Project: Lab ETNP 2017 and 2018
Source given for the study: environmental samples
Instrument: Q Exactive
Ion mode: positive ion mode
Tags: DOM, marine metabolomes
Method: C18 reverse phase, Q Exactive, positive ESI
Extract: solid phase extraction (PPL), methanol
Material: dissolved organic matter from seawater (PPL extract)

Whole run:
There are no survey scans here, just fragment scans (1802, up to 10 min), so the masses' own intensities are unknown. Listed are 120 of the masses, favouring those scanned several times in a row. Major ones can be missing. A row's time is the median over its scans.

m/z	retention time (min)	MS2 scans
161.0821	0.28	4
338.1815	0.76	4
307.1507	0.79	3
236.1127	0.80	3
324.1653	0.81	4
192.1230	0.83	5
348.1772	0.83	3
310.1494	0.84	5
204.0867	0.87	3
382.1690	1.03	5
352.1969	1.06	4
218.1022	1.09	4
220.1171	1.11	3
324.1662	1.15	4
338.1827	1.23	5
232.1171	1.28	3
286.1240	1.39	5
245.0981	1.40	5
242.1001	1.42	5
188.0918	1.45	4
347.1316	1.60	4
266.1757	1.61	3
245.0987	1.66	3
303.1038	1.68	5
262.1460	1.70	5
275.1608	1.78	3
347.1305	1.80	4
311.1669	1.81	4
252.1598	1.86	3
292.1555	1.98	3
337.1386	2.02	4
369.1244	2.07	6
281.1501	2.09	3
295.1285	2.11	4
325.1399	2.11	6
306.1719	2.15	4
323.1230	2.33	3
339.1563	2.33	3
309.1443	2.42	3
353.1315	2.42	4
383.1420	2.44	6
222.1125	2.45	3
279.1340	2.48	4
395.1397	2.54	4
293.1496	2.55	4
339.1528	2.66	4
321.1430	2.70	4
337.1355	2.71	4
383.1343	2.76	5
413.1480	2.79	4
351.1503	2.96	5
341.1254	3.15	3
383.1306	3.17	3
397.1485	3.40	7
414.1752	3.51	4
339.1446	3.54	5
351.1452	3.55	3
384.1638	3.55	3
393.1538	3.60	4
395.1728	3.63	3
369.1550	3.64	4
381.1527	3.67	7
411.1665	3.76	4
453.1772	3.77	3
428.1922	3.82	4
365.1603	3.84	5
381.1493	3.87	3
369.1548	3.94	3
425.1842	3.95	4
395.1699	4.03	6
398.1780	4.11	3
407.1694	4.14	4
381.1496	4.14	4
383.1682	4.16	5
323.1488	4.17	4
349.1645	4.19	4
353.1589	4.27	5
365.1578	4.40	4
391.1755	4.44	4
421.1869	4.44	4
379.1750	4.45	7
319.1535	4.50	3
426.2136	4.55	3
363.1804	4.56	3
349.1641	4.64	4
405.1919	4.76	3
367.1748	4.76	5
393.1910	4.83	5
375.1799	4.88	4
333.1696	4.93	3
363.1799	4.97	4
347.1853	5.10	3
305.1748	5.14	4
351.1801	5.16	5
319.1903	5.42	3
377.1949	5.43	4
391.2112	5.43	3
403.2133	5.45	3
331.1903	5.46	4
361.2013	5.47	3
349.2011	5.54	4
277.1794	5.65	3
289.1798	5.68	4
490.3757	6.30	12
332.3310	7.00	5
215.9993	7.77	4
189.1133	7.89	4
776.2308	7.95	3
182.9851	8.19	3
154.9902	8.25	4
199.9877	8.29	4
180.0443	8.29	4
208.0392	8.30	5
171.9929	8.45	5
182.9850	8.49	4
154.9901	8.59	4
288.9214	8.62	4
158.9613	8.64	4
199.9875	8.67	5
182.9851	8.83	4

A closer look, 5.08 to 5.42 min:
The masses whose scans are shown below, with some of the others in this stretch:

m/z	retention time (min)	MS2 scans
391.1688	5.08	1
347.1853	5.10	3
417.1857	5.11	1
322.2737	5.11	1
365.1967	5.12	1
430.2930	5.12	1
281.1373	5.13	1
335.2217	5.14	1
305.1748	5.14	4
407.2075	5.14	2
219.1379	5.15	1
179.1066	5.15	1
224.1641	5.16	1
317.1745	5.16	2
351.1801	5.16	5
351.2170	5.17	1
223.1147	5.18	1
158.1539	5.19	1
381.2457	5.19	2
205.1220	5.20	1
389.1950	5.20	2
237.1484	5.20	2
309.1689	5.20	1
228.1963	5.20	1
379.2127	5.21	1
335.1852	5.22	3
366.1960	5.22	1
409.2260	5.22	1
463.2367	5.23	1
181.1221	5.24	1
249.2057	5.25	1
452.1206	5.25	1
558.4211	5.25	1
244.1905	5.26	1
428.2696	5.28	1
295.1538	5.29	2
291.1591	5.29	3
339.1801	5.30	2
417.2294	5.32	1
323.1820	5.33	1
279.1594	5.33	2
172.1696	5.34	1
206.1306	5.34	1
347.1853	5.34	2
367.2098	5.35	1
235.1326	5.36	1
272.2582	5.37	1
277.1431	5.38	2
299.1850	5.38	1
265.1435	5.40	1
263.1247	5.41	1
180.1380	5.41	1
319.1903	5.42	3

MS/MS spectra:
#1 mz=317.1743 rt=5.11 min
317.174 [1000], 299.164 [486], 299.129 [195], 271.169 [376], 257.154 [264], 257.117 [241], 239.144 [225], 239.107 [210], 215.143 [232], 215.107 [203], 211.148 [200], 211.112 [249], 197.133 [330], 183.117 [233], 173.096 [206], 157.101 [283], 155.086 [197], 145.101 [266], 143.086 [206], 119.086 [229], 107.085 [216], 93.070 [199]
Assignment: Ion formula C19H25O4+; adduct and structure open.
Assigned peaks:
  m/z 93.070 C7H9+
  m/z 107.085 C8H11+
  m/z 119.086 C9H11+
  m/z 143.086 C11H11+
  m/z 145.101 C11H13+
  m/z 155.086 C12H11+
  m/z 157.101 C12H13+
  m/z 173.096 C12H13O+
  m/z 183.117 C14H15+
  m/z 197.133 C15H17+
  m/z 211.112 C15H15O+
  m/z 211.148 C16H19+
  m/z 215.107 C14H15O2+
  m/z 215.143 C15H19O+
  m/z 239.107 C16H15O2+
  m/z 239.144 C17H19O+ loss of C2H6O3
  m/z 257.117 C16H17O3+ loss of C3H8O
  m/z 257.154 C17H21O2+ loss of C2H4O2
  m/z 271.169 C18H23O2+ loss of CH2O2
  m/z 299.164 C19H23O3+ loss of H2O
  m/z 317.174 precursor

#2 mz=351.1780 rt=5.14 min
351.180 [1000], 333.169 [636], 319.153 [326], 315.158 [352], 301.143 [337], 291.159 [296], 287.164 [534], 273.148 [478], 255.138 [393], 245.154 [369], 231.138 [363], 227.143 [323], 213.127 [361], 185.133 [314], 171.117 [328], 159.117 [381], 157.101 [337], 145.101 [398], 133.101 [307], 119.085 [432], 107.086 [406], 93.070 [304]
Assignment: Likely formula C19H26O6 ([M+H]+, ion C19H27O6+).
Assigned peaks:
  m/z 93.070 C7H9+
  m/z 107.086 C8H11+
  m/z 119.085 C9H11+
  m/z 133.101 C10H13+
  m/z 145.101 C11H13+
  m/z 157.101 C12H13+
  m/z 159.117 C12H15+
  m/z 171.117 C13H15+
  m/z 185.133 C14H17+
  m/z 213.127 C15H17O+
  m/z 227.143 C16H19O+
  m/z 231.138 C15H19O2+
  m/z 245.154 C16H21O2+
  m/z 255.138 C17H19O2+
  m/z 273.148 C17H21O3+ loss of C2H6O3
  m/z 287.164 C18H23O3+ loss of CH2O2 + H2O
  m/z 291.159 C17H23O4+ loss of C2H4O2
  m/z 301.143 C18H21O4+
  m/z 315.158 C19H23O4+ loss of 2 H2O
  m/z 319.153 C18H23O5+ loss of CH4O
  m/z 333.169 C19H25O5+ loss of H2O
  m/z 351.180 precursor

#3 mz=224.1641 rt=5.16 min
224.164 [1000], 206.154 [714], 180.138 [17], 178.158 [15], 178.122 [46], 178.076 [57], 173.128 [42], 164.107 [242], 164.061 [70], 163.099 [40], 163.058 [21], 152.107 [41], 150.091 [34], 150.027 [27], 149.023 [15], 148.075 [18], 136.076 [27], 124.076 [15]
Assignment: Ion formula C13H22NO2+; adduct and structure open.
Assigned peaks:
  m/z 150.091 C9H12NO+ loss of C4H10O
  m/z 152.107 C9H14NO+ loss of C4H8O
  m/z 164.107 C10H14NO+ loss of C3H8O
  m/z 178.122 C11H16NO+ loss of C2H6O
  m/z 206.154 C13H20NO+ loss of H2O
  m/z 224.164 precursor

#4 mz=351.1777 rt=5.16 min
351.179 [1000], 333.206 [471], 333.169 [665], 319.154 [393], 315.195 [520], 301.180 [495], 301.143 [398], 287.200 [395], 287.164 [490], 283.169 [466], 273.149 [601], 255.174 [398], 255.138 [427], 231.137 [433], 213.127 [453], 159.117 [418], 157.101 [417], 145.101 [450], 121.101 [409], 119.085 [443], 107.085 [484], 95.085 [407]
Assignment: Likely formula C19H26O6 ([M+H]+, ion C19H27O6+).
Assigned peaks:
  m/z 95.085 C7H11+
  m/z 107.085 C8H11+
  m/z 119.085 C9H11+
  m/z 121.101 C9H13+
  m/z 145.101 C11H13+
  m/z 157.101 C12H13+
  m/z 159.117 C12H15+
  m/z 213.127 C15H17O+
  m/z 231.137 C15H19O2+
  m/z 255.138 C17H19O2+
  m/z 255.174 C18H23O+ loss of CH4O5
  m/z 273.149 C17H21O3+ loss of C2H6O3
  m/z 287.164 C18H23O3+ loss of CH2O2 + H2O
  m/z 301.143 C18H21O4+
  m/z 319.154 C18H23O5+ loss of CH4O
  m/z 333.169 C19H25O5+ loss of H2O
  m/z 351.179 precursor

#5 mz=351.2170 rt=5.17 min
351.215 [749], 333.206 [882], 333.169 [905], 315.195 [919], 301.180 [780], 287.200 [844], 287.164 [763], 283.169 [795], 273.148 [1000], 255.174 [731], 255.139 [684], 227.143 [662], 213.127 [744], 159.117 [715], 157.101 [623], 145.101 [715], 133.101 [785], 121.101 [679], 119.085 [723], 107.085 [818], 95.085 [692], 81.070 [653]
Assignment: Likely formula C20H30O5 ([M+H]+, ion C20H31O5+).
Assigned peaks:
  m/z 81.070 C6H9+
  m/z 95.085 C7H11+
  m/z 107.085 C8H11+
  m/z 119.085 C9H11+
  m/z 121.101 C9H13+
  m/z 133.101 C10H13+
  m/z 145.101 C11H13+
  m/z 157.101 C12H13+
  m/z 159.117 C12H15+
  m/z 255.139 C17H19O2+
  m/z 255.174 C18H23O+
  m/z 273.148 C17H21O3+
  m/z 283.169 C19H23O2+
  m/z 287.164 C18H23O3+
  m/z 287.200 C19H27O2+ loss of CH2O2 + H2O
  m/z 301.180 C19H25O3+
  m/z 315.195 C20H27O3+ loss of 2 H2O
  m/z 333.206 C20H29O4+ loss of H2O
  m/z 351.215 precursor

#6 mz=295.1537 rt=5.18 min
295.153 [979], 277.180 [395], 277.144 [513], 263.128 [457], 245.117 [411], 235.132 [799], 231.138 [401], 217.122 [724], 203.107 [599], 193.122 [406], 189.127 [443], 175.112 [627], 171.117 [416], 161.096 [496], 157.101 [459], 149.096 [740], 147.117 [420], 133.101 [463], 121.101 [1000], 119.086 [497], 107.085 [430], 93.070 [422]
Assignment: Likely formula C16H22O5 ([M+H]+, ion C16H23O5+).
Assigned peaks:
  m/z 93.070 C7H9+
  m/z 107.085 C8H11+
  m/z 119.086 C9H11+
  m/z 121.101 C9H13+
  m/z 133.101 C10H13+
  m/z 147.117 C11H15+
  m/z 149.096 C10H13O+
  m/z 157.101 C12H13+
  m/z 161.096 C11H13O+
  m/z 171.117 C13H15+
  m/z 175.112 C12H15O+
  m/z 189.127 C13H17O+
  m/z 193.122 C12H17O2+
  m/z 203.107 C13H15O2+ loss of C3H8O3
  m/z 217.122 C14H17O2+ loss of C2H6O3
  m/z 231.138 C15H19O2+ loss of CH2O2 + H2O
  m/z 235.132 C14H19O3+ loss of C2H4O2
  m/z 245.117 C15H17O3+
  m/z 263.128 C15H19O4+ loss of CH4O
  m/z 277.144 C16H21O4+ loss of H2O
  m/z 295.153 precursor

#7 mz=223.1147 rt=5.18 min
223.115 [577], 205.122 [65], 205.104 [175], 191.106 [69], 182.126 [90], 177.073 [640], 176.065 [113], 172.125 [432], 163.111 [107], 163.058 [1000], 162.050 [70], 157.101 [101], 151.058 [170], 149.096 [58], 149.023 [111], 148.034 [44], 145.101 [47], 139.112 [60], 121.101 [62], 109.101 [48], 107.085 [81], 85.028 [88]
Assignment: Likely formula C13H18OS ([M+H]+, ion C13H19OS+). Likely class: Thiophenols.
Assigned peaks:
  m/z 107.085 C8H11+
  m/z 109.101 C8H13+
  m/z 121.101 C9H13+
  m/z 139.112 C9H15O+ loss of C4H4S
  m/z 145.101 C11H13+ loss of C2H6OS
  m/z 149.096 C10H13O+ loss of C3H6S
  m/z 151.058 C9H11S+ loss of C4H8O
  m/z 157.101 C12H13+
  m/z 163.058 C10H11S+ loss of C3H8O
  m/z 163.111 C11H15O+ loss of C2H4S
  m/z 172.125 C13H16+•
  m/z 176.065 C11H12S+•
  m/z 177.073 C11H13S+ loss of C2H6O
  m/z 205.104 C13H17S+ loss of H2O
  m/z 223.115 precursor

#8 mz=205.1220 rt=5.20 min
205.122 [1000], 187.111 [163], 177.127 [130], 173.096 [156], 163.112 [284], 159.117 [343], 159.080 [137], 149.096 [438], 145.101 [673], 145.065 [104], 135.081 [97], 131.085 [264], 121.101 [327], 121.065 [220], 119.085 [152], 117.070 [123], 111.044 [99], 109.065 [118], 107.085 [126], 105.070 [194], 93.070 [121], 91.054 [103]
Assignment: Ion formula C13H17O2+; adduct and structure open.
Assigned peaks:
  m/z 91.054 C7H7+
  m/z 93.070 C7H9+
  m/z 105.070 C8H9+
  m/z 107.085 C8H11+ loss of C5H6O2
  m/z 109.065 C7H9O+ loss of C6H8O
  m/z 111.044 C6H7O2+ loss of C7H10
  m/z 117.070 C9H9+ loss of C4H8O2
  m/z 119.085 C9H11+ loss of C4H6O2
  m/z 121.065 C8H9O+ loss of C5H8O
  m/z 121.101 C9H13+ loss of C4H4O2
  m/z 131.085 C10H11+ loss of C3H6O2
  m/z 135.081 C9H11O+ loss of C4H6O
  m/z 145.065 C10H9O+ loss of C3H8O
  m/z 145.101 C11H13+ loss of C2H4O2
  m/z 149.096 C10H13O+ loss of C3H4O
  m/z 159.080 C11H11O+ loss of C2H6O
  m/z 159.117 C12H15+ loss of CH2O2
  m/z 163.112 C11H15O+ loss of C2H2O
  m/z 173.096 C12H13O+ loss of CH4O
  m/z 177.127 C12H17O+ loss of CO
  m/z 187.111 C13H15O+ loss of H2O
  m/z 205.122 precursor

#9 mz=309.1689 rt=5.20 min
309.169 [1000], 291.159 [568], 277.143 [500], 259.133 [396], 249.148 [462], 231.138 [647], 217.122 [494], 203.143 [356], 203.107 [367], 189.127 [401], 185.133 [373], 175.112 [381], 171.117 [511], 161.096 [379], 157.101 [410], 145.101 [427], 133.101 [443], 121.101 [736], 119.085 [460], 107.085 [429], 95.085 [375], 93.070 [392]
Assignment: Ion formula C17H25O5+; adduct and structure open.
Assigned peaks:
  m/z 93.070 C7H9+
  m/z 95.085 C7H11+
  m/z 107.085 C8H11+
  m/z 119.085 C9H11+
  m/z 121.101 C9H13+
  m/z 133.101 C10H13+
  m/z 145.101 C11H13+
  m/z 157.101 C12H13+
  m/z 161.096 C11H13O+
  m/z 171.117 C13H15+
  m/z 175.112 C12H15O+
  m/z 185.133 C14H17+
  m/z 189.127 C13H17O+
  m/z 203.107 C13H15O2+
  m/z 203.143 C14H19O+
  m/z 217.122 C14H17O2+ loss of C3H8O3
  m/z 231.138 C15H19O2+ loss of C2H6O3
  m/z 249.148 C15H21O3+ loss of C2H4O2
  m/z 259.133 C16H19O3+
  m/z 277.143 C16H21O4+ loss of CH4O
  m/z 291.159 C17H23O4+ loss of H2O
  m/z 309.169 precursor

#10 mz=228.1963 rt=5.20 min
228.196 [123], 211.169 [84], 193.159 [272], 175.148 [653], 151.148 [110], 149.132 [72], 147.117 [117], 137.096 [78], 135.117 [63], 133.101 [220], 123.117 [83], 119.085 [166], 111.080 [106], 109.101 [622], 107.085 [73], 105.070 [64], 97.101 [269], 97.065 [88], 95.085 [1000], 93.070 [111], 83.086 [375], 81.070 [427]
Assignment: Ion formula C13H26NO2+; adduct and structure open.
Assigned peaks:
  m/z 81.070 C6H9+
  m/z 83.086 C6H11+
  m/z 93.070 C7H9+
  m/z 95.085 C7H11+
  m/z 97.065 C6H9O+
  m/z 97.101 C7H13+
  m/z 105.070 C8H9+
  m/z 107.085 C8H11+
  m/z 109.101 C8H13+
  m/z 111.080 C7H11O+
  m/z 119.085 C9H11+
  m/z 123.117 C9H15+
  m/z 133.101 C10H13+
  m/z 135.117 C10H15+
  m/z 147.117 C11H15+
  m/z 149.132 C11H17+
  m/z 151.148 C11H19+ loss of C2H7NO2
  m/z 175.148 C13H19+ loss of 2 H2O + NH3
  m/z 193.159 C13H21O+ loss of H2O + NH3
  m/z 211.169 C13H23O2+ loss of NH3
  m/z 228.196 precursor

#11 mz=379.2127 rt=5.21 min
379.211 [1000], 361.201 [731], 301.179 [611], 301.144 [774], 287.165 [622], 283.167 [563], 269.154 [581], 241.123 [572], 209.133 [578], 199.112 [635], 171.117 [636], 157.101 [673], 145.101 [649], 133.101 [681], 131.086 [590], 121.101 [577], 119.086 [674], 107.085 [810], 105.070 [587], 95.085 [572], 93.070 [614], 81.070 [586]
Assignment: Best ion formula, uncertain: C21H31O6+. This ion alone may not settle the call.
Assigned peaks:
  m/z 81.070 C6H9+
  m/z 93.070 C7H9+
  m/z 95.085 C7H11+
  m/z 105.070 C8H9+
  m/z 107.085 C8H11+
  m/z 119.086 C9H11+
  m/z 121.101 C9H13+
  m/z 131.086 C10H11+
  m/z 133.101 C10H13+
  m/z 145.101 C11H13+
  m/z 157.101 C12H13+
  m/z 171.117 C13H15+
  m/z 199.112 C14H15O+
  m/z 269.154 C18H21O2+
  m/z 287.165 C18H23O3+ loss of C3H8O3
  m/z 301.144 C18H21O4+
  m/z 301.179 C19H25O3+ loss of C2H6O3
  m/z 361.201 C21H29O5+ loss of H2O
  m/z 379.211 precursor

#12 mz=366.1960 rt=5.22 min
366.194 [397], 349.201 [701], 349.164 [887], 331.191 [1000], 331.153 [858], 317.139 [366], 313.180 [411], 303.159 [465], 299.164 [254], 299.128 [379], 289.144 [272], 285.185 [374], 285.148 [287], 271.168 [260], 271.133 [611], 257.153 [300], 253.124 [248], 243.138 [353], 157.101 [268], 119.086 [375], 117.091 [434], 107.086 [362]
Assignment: Reads as calcium adduct ion (CaC18H32NO4+).

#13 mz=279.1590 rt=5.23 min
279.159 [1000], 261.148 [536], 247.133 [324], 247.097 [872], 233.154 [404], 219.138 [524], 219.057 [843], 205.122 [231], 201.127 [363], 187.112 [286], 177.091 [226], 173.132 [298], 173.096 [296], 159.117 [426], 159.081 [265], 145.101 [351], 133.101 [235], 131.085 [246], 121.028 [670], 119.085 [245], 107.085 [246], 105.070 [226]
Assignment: Likely formula C16H22O4 ([M+H]+, ion C16H23O4+).
Assigned peaks:
  m/z 105.070 C8H9+
  m/z 107.085 C8H11+
  m/z 119.085 C9H11+
  m/z 121.028 C7H5O2+
  m/z 131.085 C10H11+
  m/z 133.101 C10H13+
  m/z 145.101 C11H13+
  m/z 159.081 C11H11O+
  m/z 159.117 C12H15+
  m/z 173.096 C12H13O+
  m/z 173.132 C13H17+
  m/z 177.091 C11H13O2+
  m/z 187.112 C13H15O+ loss of C3H8O3
  m/z 201.127 C14H17O+ loss of C2H6O3
  m/z 205.122 C13H17O2+ loss of C3H6O2
  m/z 219.138 C14H19O2+ loss of C2H4O2
  m/z 233.154 C15H21O2+ loss of CH2O2
  m/z 247.133 C15H19O3+ loss of CH4O
  m/z 261.148 C16H21O3+ loss of H2O
  m/z 279.159 precursor

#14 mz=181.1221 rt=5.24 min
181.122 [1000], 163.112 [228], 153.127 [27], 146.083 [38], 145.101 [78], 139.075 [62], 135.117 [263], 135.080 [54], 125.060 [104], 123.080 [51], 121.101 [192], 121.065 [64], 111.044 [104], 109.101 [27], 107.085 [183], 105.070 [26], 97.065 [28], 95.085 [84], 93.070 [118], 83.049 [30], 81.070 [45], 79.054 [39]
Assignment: [M+H]+ of C11H16O2, probably Dihydroactinidiolide, CC1(C)CCCC2(C)OC(=O)C=C12.
Possible structures for C11H16O2 [M+H]+ (probability):
  Dihydroactinidiolide, CC1(C)CCCC2(C)OC(=O)C=C12 (0.81)
  something else (0.19)
Assigned peaks:
  m/z 79.054 C6H7+
  m/z 81.070 C6H9+
  m/z 83.049 C5H7O+ loss of C6H10O
  m/z 93.070 C7H9+ loss of C4H8O2
  m/z 95.085 C7H11+ loss of C4H6O2
  m/z 97.065 C6H9O+ loss of C5H8O
  m/z 105.070 C8H9+ loss of C3H8O2
  m/z 107.085 C8H11+ loss of C3H6O2
  m/z 109.101 C8H13+ loss of C3H4O2
  m/z 111.044 C6H7O2+ loss of C5H10
  m/z 121.065 C8H9O+ loss of C3H8O
  m/z 121.101 C9H13+ loss of C2H4O2
  m/z 123.080 C8H11O+ loss of C3H6O
  m/z 125.060 C7H9O2+ loss of C4H8
  m/z 135.080 C9H11O+ loss of C2H6O
  m/z 135.117 C10H15+ loss of CH2O2
  m/z 139.075 C8H11O2+ loss of C3H6
  m/z 145.101 C11H13+ loss of 2 H2O
  m/z 153.127 C10H17O+ loss of CO
  m/z 163.112 C11H15O+ loss of H2O
  m/z 181.122 precursor

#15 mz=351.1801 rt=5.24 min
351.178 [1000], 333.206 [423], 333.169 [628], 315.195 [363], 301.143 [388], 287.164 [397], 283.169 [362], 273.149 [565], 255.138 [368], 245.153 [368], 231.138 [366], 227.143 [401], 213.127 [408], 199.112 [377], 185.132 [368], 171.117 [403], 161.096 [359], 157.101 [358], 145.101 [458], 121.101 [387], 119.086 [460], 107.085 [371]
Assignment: Likely formula C19H26O6 ([M+H]+, ion C19H27O6+).
Assigned peaks:
  m/z 107.085 C8H11+
  m/z 119.086 C9H11+
  m/z 121.101 C9H13+
  m/z 145.101 C11H13+
  m/z 157.101 C12H13+
  m/z 161.096 C11H13O+
  m/z 171.117 C13H15+
  m/z 185.132 C14H17+
  m/z 199.112 C14H15O+
  m/z 213.127 C15H17O+
  m/z 227.143 C16H19O+
  m/z 231.138 C15H19O2+
  m/z 245.153 C16H21O2+
  m/z 255.138 C17H19O2+
  m/z 273.149 C17H21O3+ loss of C2H6O3
  m/z 287.164 C18H23O3+ loss of CH2O2 + H2O
  m/z 301.143 C18H21O4+
  m/z 333.169 C19H25O5+ loss of H2O
  m/z 351.178 precursor

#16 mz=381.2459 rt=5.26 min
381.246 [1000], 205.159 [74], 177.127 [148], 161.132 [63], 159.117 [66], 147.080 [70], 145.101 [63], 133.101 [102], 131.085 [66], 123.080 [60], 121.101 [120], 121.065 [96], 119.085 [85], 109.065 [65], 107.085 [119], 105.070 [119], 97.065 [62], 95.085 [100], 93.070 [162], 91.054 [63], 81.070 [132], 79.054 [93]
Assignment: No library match. Tentative formulas, best first: C22H37O3S+ 0.49. Small ions: 161.132 C12H17+, 159.117 C12H15+, 145.101 C11H13+, 133.101 C10H13+, 131.085 C10H11+, 123.080 C8H11O+, 121.101 C9H13+, 121.065 C8H9O+, 119.085 C9H11+, 109.065 C7H9O+, 107.085 C8H11+, 105.070 C8H9+, 97.065 C6H9O+, 95.085 C7H11+, 93.070 C7H9+, 91.054 C7H7+, 81.070 C6H9+, 79.054 C6H7+. Often a marker: 91.054 (benzyl or tropylium); isomers are possible.

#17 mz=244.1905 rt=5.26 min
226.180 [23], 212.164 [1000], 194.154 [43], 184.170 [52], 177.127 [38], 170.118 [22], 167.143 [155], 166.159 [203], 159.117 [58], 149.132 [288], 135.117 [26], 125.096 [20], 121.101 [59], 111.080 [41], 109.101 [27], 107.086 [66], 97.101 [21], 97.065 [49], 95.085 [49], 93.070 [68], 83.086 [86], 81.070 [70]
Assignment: Likely formula C13H25NO3 ([M+H]+, ion C13H26NO3+). Likely class: Fatty Acyls.
Assigned peaks:
  m/z 81.070 C6H9+
  m/z 83.086 C6H11+
  m/z 93.070 C7H9+
  m/z 95.085 C7H11+
  m/z 97.065 C6H9O+
  m/z 107.086 C8H11+
  m/z 111.080 C7H11O+
  m/z 121.101 C9H13+
  m/z 149.132 C11H17+
  m/z 159.117 C12H15+
  m/z 166.159 C11H20N+ loss of C2H6O3
  m/z 167.143 C11H19O+ loss of C2H7NO2
  m/z 184.170 C11H22NO+ loss of C2H4O2
  m/z 194.154 C12H20NO+
  m/z 212.164 C12H22NO2+ loss of CH4O

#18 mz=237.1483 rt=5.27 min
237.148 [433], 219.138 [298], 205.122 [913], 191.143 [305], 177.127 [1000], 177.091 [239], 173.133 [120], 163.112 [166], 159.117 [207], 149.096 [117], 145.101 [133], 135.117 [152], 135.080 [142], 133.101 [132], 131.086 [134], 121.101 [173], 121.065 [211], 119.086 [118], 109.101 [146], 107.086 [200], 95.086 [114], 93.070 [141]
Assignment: Likely formula C14H20O3 ([M+H]+, ion C14H21O3+).
Assigned peaks:
  m/z 93.070 C7H9+
  m/z 95.086 C7H11+
  m/z 107.086 C8H11+
  m/z 109.101 C8H13+
  m/z 119.086 C9H11+
  m/z 121.065 C8H9O+
  m/z 121.101 C9H13+
  m/z 131.086 C10H11+
  m/z 133.101 C10H13+
  m/z 135.080 C9H11O+
  m/z 135.117 C10H15+
  m/z 145.101 C11H13+ loss of C3H8O3
  m/z 149.096 C10H13O+ loss of C4H8O2
  m/z 159.117 C12H15+ loss of C2H6O3
  m/z 163.112 C11H15O+ loss of C3H6O2
  m/z 173.133 C13H17+ loss of CH2O2 + H2O
  m/z 177.091 C11H13O2+ loss of C3H8O
  m/z 177.127 C12H17O+ loss of C2H4O2
  m/z 191.143 C13H19O+ loss of CH2O2
  m/z 205.122 C13H17O2+ loss of CH4O
  m/z 219.138 C14H19O2+ loss of H2O
  m/z 237.148 precursor

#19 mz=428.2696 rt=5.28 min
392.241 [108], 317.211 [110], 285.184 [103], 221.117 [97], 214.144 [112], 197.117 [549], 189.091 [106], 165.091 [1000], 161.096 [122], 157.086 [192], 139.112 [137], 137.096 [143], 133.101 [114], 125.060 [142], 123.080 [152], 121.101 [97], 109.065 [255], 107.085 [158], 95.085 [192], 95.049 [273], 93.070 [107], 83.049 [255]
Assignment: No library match. Formula: undetermined. Small ions: 157.086 C8H13O3+, 137.096 C9H13O+, 133.101 C10H13+, 125.060 C7H9O2+, 123.080 C8H11O+, 121.101 C9H13+, 109.065 C7H9O+, 107.085 C8H11+, 95.085 C7H11+, 95.049 C6H7O+, 93.070 C7H9+, 83.049 C5H7O+.

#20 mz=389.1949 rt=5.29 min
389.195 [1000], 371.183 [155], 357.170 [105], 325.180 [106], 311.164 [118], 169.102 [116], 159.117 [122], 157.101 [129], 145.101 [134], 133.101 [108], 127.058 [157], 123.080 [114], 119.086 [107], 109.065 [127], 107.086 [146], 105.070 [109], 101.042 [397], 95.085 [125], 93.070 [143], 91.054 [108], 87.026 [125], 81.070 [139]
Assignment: Ion formula C22H29O6+; adduct and structure open.
Assigned peaks:
  m/z 81.070 C6H9+
  m/z 91.054 C7H7+
  m/z 93.070 C7H9+
  m/z 95.085 C7H11+
  m/z 105.070 C8H9+
  m/z 107.086 C8H11+
  m/z 109.065 C7H9O+
  m/z 119.086 C9H11+
  m/z 123.080 C8H11O+
  m/z 133.101 C10H13+
  m/z 145.101 C11H13+
  m/z 157.101 C12H13+
  m/z 159.117 C12H15+
  m/z 169.102 C13H13+
  m/z 311.164 C20H23O3+ loss of C2H6O3
  m/z 325.180 C21H25O3+ loss of CH2O2 + H2O
  m/z 357.170 C21H25O5+ loss of CH4O
  m/z 371.183 C22H27O5+ loss of H2O
  m/z 389.195 precursor

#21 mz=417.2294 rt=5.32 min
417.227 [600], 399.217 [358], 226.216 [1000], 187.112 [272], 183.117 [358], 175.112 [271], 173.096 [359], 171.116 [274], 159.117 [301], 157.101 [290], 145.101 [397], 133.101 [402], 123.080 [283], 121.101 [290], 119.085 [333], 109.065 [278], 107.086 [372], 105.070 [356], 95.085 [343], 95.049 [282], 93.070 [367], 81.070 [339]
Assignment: Ion formula C24H33O6+; adduct and structure open.
Assigned peaks:
  m/z 81.070 C6H9+
  m/z 93.070 C7H9+
  m/z 95.049 C6H7O+
  m/z 95.085 C7H11+
  m/z 105.070 C8H9+
  m/z 107.086 C8H11+
  m/z 109.065 C7H9O+
  m/z 119.085 C9H11+
  m/z 121.101 C9H13+
  m/z 123.080 C8H11O+
  m/z 133.101 C10H13+
  m/z 145.101 C11H13+
  m/z 157.101 C12H13+
  m/z 159.117 C12H15+
  m/z 171.116 C13H15+
  m/z 173.096 C12H13O+
  m/z 175.112 C12H15O+
  m/z 183.117 C14H15+
  m/z 187.112 C13H15O+
  m/z 399.217 C24H31O5+ loss of H2O
  m/z 417.227 precursor

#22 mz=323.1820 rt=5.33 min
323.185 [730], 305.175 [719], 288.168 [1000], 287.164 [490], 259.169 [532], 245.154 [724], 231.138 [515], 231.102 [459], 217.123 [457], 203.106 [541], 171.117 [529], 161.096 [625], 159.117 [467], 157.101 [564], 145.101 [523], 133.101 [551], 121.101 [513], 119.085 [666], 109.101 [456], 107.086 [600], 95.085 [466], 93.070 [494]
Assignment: Best ion formula, uncertain: C16H28NaO5+. This ion alone may not settle the call.
Assigned peaks:
  m/z 93.070 C7H9+
  m/z 95.085 C7H11+
  m/z 107.086 C8H11+
  m/z 109.101 C8H13+
  m/z 119.085 C9H11+
  m/z 121.101 C9H13+
  m/z 133.101 C10H13+
  m/z 145.101 C11H13+
  m/z 157.101 C12H13+
  m/z 159.117 C12H15+
  m/z 161.096 C11H13O+
  m/z 171.117 C13H15+
  m/z 203.106 C13H15O2+
  m/z 217.123 C14H17O2+
  m/z 231.138 C15H19O2+
  m/z 245.154 C16H21O2+
  m/z 323.185 precursor

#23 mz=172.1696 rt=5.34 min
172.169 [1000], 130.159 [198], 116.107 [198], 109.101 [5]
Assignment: Likely formula C10H21NO ([M+H]+, ion C10H22NO+).
Possible structures for C10H21NO [M+H]+ (probability):
  N,N-Dibutylacetamide, CCCCN(CCCC)C(C)=O (0.17)
  something else (0.83)
Assigned peaks:
  m/z 116.107 C6H14NO+ loss of C4H8
  m/z 130.159 C8H20N+ loss of C2H2O
  m/z 172.169 precursor

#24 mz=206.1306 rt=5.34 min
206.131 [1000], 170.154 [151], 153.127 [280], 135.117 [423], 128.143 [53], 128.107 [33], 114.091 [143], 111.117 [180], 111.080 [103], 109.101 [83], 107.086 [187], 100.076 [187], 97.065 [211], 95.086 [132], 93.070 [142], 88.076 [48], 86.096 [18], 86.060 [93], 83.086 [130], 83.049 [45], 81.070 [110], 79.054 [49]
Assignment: Best ion formula, uncertain: C10H21ClNO+.
Assigned peaks:
  m/z 79.054 C6H7+
  m/z 81.070 C6H9+
  m/z 83.049 C5H7O+
  m/z 83.086 C6H11+
  m/z 86.060 C4H8NO+
  m/z 86.096 C5H12N+
  m/z 88.076 C4H10NO+
  m/z 93.070 C7H9+
  m/z 95.086 C7H11+
  m/z 97.065 C6H9O+
  m/z 100.076 C5H10NO+
  m/z 107.086 C8H11+
  m/z 109.101 C8H13+
  m/z 111.080 C7H11O+
  m/z 111.117 C8H15+ loss of C2H6ClNO
  m/z 114.091 C6H12NO+ loss of C4H9Cl
  m/z 128.107 C7H14NO+ loss of C3H7Cl
  m/z 128.143 C8H18N+ loss of C2H3ClO
  m/z 170.154 C10H20NO+ loss of HCl
  m/z 206.131 precursor

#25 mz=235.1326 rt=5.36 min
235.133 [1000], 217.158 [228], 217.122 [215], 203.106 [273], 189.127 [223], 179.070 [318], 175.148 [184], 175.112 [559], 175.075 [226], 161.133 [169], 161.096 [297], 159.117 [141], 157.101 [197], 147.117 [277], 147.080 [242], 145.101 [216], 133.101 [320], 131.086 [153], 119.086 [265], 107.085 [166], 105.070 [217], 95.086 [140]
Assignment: Ion formula C14H19O3+; adduct and structure open.
Assigned peaks:
  m/z 95.086 C7H11+
  m/z 105.070 C8H9+
  m/z 107.085 C8H11+
  m/z 119.086 C9H11+
  m/z 131.086 C10H11+
  m/z 133.101 C10H13+
  m/z 145.101 C11H13+ loss of C3H6O3
  m/z 147.080 C10H11O+ loss of C4H8O2
  m/z 147.117 C11H15+ loss of C3H4O3
  m/z 157.101 C12H13+ loss of C2H6O3
  m/z 159.117 C12H15+ loss of C2H4O3
  m/z 161.096 C11H13O+ loss of C3H6O2
  m/z 161.133 C12H17+ loss of C2H2O3
  m/z 175.075 C11H11O2+ loss of C3H8O
  m/z 175.112 C12H15O+ loss of C2H4O2
  m/z 179.070 C10H11O3+ loss of C4H8
  m/z 189.127 C13H17O+ loss of CH2O2
  m/z 203.106 C13H15O2+ loss of CH4O
  m/z 217.122 C14H17O2+ loss of H2O
  m/z 235.133 precursor

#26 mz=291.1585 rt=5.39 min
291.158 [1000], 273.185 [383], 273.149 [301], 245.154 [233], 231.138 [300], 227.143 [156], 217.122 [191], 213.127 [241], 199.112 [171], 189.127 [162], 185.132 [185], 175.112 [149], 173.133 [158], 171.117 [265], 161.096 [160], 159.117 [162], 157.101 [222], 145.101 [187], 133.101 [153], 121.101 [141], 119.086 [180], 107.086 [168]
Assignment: Ion formula C17H23O4+; adduct and structure open.
Assigned peaks:
  m/z 107.086 C8H11+
  m/z 119.086 C9H11+
  m/z 121.101 C9H13+
  m/z 133.101 C10H13+
  m/z 145.101 C11H13+
  m/z 157.101 C12H13+
  m/z 159.117 C12H15+
  m/z 161.096 C11H13O+
  m/z 171.117 C13H15+
  m/z 173.133 C13H17+
  m/z 175.112 C12H15O+
  m/z 185.132 C14H17+
  m/z 189.127 C13H17O+
  m/z 199.112 C14H15O+ loss of C3H8O3
  m/z 213.127 C15H17O+ loss of C2H6O3
  m/z 217.122 C14H17O2+ loss of C3H6O2
  m/z 227.143 C16H19O+ loss of CH2O2 + H2O
  m/z 231.138 C15H19O2+ loss of C2H4O2
  m/z 245.154 C16H21O2+ loss of CH2O2
  m/z 273.149 C17H21O3+ loss of H2O
  m/z 291.158 precursor

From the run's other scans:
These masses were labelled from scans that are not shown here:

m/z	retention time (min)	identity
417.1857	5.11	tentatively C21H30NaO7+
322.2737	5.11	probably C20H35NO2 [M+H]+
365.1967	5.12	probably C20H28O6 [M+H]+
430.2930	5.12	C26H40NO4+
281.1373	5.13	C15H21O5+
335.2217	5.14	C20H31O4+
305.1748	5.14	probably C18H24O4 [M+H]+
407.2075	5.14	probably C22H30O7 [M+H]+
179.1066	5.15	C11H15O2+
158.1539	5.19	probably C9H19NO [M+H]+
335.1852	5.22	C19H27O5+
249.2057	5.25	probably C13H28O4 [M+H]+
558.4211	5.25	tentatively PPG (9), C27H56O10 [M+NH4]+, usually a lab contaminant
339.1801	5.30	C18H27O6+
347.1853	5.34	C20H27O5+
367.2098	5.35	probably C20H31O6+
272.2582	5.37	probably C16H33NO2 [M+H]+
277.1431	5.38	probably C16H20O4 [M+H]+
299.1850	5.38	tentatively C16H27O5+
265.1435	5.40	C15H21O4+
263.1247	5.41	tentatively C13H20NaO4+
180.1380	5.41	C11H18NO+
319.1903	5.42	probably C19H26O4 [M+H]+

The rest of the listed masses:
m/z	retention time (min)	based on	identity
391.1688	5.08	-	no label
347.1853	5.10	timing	probably [M+H-H2O]+ of the molecule that gives 365.1967 (C20H28O6)
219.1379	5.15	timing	probably [M+H-H2O]+ of the molecule that gives 237.1484 (C14H20O3)
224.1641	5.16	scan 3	C13H22NO2+
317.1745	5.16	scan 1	C19H25O4+
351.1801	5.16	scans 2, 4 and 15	probably C19H26O6 [M+H]+
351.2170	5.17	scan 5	probably C20H30O5 [M+H]+
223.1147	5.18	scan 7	probably C13H18OS [M+H]+
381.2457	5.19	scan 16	no label
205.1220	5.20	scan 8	C13H17O2+
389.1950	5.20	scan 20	C22H29O6+
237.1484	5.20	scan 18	probably C14H20O3 [M+H]+
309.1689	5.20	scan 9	C17H25O5+
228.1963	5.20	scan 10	C13H26NO2+
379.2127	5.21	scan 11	tentatively C21H31O6+
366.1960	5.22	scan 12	probably a calcium adduct ion
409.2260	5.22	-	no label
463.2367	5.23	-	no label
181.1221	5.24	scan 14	likely Dihydroactinidiolide, C11H16O2 [M+H]+
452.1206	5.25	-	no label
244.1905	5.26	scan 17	probably C13H25NO3 [M+H]+
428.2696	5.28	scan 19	no label
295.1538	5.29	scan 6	probably C16H22O5 [M+H]+
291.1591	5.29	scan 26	C17H23O4+
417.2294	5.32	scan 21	C24H33O6+
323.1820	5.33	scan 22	tentatively C16H28NaO5+
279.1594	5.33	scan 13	probably C16H22O4 [M+H]+
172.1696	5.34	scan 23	probably C10H21NO [M+H]+
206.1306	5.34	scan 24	tentatively C10H21ClNO+
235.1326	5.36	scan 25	C14H19O3+

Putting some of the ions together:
- At 5.12 min, 2 masses probably come from one molecule, C20H28O6: 365.1967 [M+H]+ and 347.1853 [M+H-H2O]+.
- At 5.20 min, 2 masses probably come from one molecule, C14H20O3: 237.1484 [M+H]+ and 219.1379 [M+H-H2O]+.